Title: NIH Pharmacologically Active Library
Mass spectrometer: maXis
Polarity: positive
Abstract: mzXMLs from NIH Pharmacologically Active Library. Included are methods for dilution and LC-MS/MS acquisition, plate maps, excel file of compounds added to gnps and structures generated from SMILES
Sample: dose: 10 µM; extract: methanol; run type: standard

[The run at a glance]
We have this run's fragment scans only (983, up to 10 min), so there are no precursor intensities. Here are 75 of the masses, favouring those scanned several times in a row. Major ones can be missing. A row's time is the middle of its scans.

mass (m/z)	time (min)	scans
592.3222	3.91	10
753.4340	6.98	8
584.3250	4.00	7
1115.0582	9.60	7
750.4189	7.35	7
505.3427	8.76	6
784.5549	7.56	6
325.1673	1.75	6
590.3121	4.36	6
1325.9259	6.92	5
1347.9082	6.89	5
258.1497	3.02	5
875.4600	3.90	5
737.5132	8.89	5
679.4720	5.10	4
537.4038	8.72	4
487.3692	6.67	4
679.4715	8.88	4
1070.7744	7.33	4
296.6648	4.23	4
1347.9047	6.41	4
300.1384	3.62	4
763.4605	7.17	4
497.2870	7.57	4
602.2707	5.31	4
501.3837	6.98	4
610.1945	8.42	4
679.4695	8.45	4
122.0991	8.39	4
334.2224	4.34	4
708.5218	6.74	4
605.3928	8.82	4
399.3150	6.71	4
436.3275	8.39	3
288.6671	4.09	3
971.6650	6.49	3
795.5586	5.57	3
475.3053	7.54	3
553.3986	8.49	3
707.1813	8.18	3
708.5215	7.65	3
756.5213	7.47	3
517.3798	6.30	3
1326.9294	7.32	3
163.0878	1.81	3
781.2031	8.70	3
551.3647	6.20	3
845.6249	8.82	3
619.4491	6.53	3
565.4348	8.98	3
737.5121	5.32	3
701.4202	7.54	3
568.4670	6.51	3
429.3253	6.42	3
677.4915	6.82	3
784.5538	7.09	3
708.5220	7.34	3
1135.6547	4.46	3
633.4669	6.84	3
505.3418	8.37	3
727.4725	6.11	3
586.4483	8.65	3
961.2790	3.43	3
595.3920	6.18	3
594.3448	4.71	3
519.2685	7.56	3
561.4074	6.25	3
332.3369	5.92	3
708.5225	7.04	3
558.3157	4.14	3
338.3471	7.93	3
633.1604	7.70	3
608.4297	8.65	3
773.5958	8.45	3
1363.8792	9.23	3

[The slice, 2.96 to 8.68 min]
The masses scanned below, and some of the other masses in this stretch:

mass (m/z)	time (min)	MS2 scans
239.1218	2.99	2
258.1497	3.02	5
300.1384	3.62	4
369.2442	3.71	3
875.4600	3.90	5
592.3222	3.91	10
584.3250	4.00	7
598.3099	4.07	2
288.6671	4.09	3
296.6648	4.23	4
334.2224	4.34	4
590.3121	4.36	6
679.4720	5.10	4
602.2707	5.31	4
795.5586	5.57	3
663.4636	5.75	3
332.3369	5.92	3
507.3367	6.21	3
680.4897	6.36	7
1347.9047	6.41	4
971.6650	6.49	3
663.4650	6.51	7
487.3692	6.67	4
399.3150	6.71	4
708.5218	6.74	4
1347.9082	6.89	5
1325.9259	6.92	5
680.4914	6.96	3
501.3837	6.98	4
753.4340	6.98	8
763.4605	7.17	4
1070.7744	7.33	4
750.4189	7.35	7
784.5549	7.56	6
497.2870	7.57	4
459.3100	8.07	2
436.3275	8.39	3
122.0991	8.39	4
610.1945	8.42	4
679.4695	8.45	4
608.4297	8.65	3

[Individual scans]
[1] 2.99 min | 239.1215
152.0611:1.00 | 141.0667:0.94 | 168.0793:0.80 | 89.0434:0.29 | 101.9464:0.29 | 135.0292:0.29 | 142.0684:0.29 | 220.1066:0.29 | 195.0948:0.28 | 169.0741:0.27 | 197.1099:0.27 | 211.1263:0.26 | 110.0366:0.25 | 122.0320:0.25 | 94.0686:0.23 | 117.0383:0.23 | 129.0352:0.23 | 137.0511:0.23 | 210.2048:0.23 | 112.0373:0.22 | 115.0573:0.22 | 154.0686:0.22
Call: Ion formula probably C12H19N2OS+. This ion alone may not settle the call. Much of the strong signal is not assigned to this ion.

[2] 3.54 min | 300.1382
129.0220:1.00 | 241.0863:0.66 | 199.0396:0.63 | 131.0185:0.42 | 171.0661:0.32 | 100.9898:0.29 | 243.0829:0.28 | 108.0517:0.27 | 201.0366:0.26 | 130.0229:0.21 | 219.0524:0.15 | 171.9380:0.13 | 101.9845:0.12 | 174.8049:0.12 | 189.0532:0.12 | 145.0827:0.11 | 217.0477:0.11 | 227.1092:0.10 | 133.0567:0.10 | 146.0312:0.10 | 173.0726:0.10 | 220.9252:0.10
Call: Ion formula probably C19H19NNaO+. This ion alone may not settle the call.

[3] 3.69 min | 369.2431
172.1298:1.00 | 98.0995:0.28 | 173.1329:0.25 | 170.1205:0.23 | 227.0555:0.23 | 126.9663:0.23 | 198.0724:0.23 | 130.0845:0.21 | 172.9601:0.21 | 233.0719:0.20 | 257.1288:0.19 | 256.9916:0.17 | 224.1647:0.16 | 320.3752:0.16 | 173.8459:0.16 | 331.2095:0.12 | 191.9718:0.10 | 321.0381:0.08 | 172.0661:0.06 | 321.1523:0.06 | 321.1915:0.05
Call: Ion formula probably C19H33N2O5+. This scan alone may not settle the call. Much of the strong signal is not assigned to this ion.

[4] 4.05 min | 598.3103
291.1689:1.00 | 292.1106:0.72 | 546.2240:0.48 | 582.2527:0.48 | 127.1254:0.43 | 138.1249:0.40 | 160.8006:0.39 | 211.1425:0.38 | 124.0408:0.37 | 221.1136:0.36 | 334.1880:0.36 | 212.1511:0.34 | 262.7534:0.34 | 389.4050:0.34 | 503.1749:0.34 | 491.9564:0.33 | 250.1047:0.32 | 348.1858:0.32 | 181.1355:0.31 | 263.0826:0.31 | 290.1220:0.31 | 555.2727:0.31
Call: [M+H]+ of C34H39N5O5; a weak lead is CCC1(NC(=O)C2CC3c4cccc5[nH]cc(c45)CC3N(C)C2)OC2(O)C3CCCN3C(=O)C(Cc3ccccc3)N2C1=O or something close to it. This scan alone may not settle the call.
Fragment ions:
- 291.1689: C16H23N2O3+
- 290.1220: C13H16N5O3+
- 250.1047: C13H16NO4+
- 221.1136: C8H17N2O5+
- 212.1511: C9H18N5O+
- 211.1425: C11H19N2O2+
- 124.0408: C6H6NO2+

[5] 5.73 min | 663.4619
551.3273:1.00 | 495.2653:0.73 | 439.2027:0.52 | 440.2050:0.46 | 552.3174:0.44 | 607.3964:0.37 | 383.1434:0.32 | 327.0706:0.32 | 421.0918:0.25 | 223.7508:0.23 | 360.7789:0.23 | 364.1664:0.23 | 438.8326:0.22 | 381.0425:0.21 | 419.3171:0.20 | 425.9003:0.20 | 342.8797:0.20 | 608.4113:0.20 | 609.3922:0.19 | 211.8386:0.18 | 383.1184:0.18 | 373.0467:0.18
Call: Ion formula probably C42H64O4P+. This scan alone may not settle the call.

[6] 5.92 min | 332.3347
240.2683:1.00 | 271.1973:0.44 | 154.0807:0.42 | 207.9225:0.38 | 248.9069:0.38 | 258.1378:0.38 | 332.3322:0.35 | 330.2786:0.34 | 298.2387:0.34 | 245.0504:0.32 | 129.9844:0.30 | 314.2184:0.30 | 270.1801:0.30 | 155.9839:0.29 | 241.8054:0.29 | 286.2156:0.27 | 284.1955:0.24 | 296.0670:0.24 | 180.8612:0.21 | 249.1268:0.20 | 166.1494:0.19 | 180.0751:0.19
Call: Ion formula probably C23H42N+. This scan alone may not settle the call. Much of the strong signal is not assigned to this ion.

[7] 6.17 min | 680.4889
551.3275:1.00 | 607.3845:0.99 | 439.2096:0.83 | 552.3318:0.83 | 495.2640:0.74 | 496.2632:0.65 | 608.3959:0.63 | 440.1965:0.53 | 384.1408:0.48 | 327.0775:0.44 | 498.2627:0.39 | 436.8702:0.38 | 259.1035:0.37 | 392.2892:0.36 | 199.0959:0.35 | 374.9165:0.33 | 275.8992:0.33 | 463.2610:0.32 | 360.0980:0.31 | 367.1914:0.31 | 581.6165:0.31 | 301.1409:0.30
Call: Ion formula probably C42H67NO4P+. This ion alone may not settle the call.

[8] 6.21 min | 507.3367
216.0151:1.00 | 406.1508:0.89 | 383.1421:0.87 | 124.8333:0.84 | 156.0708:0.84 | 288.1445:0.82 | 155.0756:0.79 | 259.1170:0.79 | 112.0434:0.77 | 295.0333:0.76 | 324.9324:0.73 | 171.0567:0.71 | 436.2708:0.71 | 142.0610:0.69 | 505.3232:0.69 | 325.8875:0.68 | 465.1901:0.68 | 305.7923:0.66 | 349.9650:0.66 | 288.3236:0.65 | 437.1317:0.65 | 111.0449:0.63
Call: Ion formula probably C29H47O7+. This scan alone may not settle the call.

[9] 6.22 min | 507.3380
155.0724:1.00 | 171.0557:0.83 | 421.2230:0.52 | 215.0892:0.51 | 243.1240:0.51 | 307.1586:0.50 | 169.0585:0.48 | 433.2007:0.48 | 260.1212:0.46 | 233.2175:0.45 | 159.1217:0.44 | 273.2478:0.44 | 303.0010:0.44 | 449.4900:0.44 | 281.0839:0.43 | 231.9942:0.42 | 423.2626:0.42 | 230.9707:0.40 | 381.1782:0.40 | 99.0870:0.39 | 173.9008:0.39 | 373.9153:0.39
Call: Ion formula probably C29H47O7+. This scan alone may not settle the call.

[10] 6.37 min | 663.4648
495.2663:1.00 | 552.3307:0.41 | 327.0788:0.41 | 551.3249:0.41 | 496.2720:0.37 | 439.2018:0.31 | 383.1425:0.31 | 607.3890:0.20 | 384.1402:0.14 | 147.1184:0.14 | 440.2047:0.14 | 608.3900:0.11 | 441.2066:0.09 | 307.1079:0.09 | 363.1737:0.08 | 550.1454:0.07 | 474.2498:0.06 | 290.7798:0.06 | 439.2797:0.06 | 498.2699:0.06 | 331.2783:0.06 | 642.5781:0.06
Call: Likely Tris(2,4-di-tert-butylphenyl)phosphate, CC(C)(C)c1ccc(OP(=O)(Oc2ccc(C(C)(C)C)cc2C(C)(C)C)Oc2ccc(C(C)(C)C)cc2C(C)(C)C)c(C(C)(C)C)c1 (C42H63O4P, [M+H]+).
Fragment ions:
- 607.3890: C38H56O4P+ (loss of C4H8)
- 551.3249: C34H48O4P+ (loss of C8H16)
- 495.2663: C30H40O4P+ (loss of C12H24)
- 439.2018: C26H32O4P+
- 383.1425: C22H24O4P+
Ranked candidates for C42H63O4P [M+H]+:
- Tris(2,4-di-tert-butylphenyl)phosphate, CC(C)(C)c1ccc(OP(=O)(Oc2ccc(C(C)(C)C)cc2C(C)(C)C)Oc2ccc(C(C)(C)C)cc2C(C)(C)C)c(C(C)(C)C)c1, p=79%
- something else, p=21%

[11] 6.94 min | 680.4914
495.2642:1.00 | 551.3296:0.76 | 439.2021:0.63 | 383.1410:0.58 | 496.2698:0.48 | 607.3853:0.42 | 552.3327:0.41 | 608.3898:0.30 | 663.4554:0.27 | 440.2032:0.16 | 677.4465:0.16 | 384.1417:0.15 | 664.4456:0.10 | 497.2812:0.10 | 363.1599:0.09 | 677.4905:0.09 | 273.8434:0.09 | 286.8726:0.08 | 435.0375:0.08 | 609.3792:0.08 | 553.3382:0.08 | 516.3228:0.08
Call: Ion formula probably C42H67NO4P+.
Fragment ions:
- 664.4456: C41H63NO4P+ (loss of CH4)
- 663.4554: C42H64O4P+ (loss of NH3)
- 608.3898: C37H55NO4P+ (loss of C5H12)
- 607.3853: C38H56O4P+ (loss of C4H11N)
- 551.3296: C34H48O4P+ (loss of C8H19N)
- 516.3228: C30H47NO4P+ (loss of C12H20)
- 497.2812: C30H42O4P+ (loss of C12H25N)
- 495.2642: C30H40O4P+ (loss of C12H27N)
- 439.2021: C26H32O4P+
- 383.1410: C22H24O4P+

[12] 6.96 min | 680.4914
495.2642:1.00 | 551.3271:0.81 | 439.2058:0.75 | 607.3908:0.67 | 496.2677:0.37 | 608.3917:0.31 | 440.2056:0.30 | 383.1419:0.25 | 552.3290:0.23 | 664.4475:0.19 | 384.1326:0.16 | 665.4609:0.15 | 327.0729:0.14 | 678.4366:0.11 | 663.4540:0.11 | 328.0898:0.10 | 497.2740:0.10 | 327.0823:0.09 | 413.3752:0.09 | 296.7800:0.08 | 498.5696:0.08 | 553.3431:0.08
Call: Ion formula probably C42H67NO4P+.
Fragment ions:
- 664.4475: C41H63NO4P+ (loss of CH4)
- 663.4540: C42H64O4P+ (loss of NH3)
- 607.3908: C38H56O4P+ (loss of C4H11N)
- 553.3431: C34H50O4P+ (loss of C8H17N)
- 551.3271: C34H48O4P+ (loss of C8H19N)
- 495.2642: C30H40O4P+ (loss of C12H27N)
- 439.2058: C26H32O4P+
- 413.3752: C29H49O+
- 384.1326: C21H23NO4P+
- 383.1419: C22H24O4P+

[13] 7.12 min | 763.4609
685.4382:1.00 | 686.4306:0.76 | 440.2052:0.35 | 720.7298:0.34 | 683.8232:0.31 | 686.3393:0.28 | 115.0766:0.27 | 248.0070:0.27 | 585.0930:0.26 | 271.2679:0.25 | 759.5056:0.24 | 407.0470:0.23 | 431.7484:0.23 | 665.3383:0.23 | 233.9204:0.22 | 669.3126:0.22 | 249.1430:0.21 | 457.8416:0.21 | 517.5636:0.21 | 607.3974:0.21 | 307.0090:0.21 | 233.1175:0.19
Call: Ion formula probably C42H67O12+. Much of the strong signal is not assigned to this ion.

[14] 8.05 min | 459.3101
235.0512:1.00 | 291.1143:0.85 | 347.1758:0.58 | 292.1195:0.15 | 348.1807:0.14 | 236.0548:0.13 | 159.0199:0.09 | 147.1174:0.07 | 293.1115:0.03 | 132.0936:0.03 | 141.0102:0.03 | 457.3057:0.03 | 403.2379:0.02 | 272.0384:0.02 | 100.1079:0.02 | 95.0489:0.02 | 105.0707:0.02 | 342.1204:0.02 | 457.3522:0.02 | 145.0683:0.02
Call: Ion formula probably C28H44O3P+. Class: Benzene and substituted derivatives.
Fragment ions:
- 347.1758: C20H28O3P+ (loss of C8H16)
- 291.1143: C16H20O3P+ (loss of C12H24)
- 159.0199: C6H8O3P+
- 147.1174: C11H15+

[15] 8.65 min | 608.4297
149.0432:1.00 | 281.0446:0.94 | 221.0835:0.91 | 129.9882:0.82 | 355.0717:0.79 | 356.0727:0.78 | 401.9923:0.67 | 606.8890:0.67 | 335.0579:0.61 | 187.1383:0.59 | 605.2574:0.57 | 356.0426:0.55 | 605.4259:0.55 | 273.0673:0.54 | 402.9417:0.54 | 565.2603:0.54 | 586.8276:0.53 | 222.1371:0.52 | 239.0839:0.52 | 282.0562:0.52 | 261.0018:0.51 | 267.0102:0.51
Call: Likely siloxane background ion. This scan alone may not settle the call.

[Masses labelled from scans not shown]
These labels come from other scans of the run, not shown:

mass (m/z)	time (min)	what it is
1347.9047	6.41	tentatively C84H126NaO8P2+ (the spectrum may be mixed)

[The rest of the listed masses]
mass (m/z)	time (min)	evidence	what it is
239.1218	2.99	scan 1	tentatively C12H19N2OS+ (the spectrum may be mixed)
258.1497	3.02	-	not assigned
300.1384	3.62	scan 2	tentatively C19H19NNaO+
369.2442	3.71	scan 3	tentatively C19H33N2O5+ (the spectrum may be mixed)
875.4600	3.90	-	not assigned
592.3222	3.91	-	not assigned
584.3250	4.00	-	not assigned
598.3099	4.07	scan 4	tentatively CCC1(NC(=O)C2CC3c4cccc5[nH]cc(c45)CC3N(C)C2)OC2(O)C3CCCN3C(=O)C(Cc3ccccc3)N2C1=O or an isomer, C34H39N5O5 [M+H]+
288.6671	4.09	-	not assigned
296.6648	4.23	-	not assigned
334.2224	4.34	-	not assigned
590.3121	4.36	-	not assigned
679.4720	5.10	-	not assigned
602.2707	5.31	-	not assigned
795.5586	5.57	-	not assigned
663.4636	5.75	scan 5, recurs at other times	tentatively C42H64O4P+ (perhaps background, or a peak's tail)
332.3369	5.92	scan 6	tentatively C23H42N+ (the spectrum may be mixed)
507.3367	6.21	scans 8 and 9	tentatively C29H47O7+, in a PEG-type series, so probably a contaminant
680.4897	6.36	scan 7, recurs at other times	tentatively C42H67NO4P+ (perhaps background, or a peak's tail)
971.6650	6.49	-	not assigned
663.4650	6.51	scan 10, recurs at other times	likely Tris(2,4-di-tert-butylphenyl)phosphate, C42H63O4P [M+H]+, usually a lab contaminant (perhaps background, or a peak's tail)
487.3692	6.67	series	probably a PEG-type polymer or detergent, in a series with steps of C2H4O
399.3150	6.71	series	probably a PEG-type polymer or detergent, in a series with steps of C2H4O
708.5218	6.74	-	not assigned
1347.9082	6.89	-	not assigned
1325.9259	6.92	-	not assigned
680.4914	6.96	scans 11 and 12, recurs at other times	tentatively C42H67NO4P+ (perhaps background, or a peak's tail)
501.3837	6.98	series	probably a PEG-type polymer or detergent, in a series with steps of C2H4O
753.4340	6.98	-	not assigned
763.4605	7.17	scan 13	tentatively C42H67O12+ (the spectrum may be mixed)
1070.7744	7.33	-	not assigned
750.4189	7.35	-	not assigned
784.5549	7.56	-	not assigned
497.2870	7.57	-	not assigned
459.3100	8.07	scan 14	tentatively C28H44O3P+
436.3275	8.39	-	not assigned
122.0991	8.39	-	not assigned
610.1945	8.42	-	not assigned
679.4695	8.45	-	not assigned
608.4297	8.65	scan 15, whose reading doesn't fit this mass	not assigned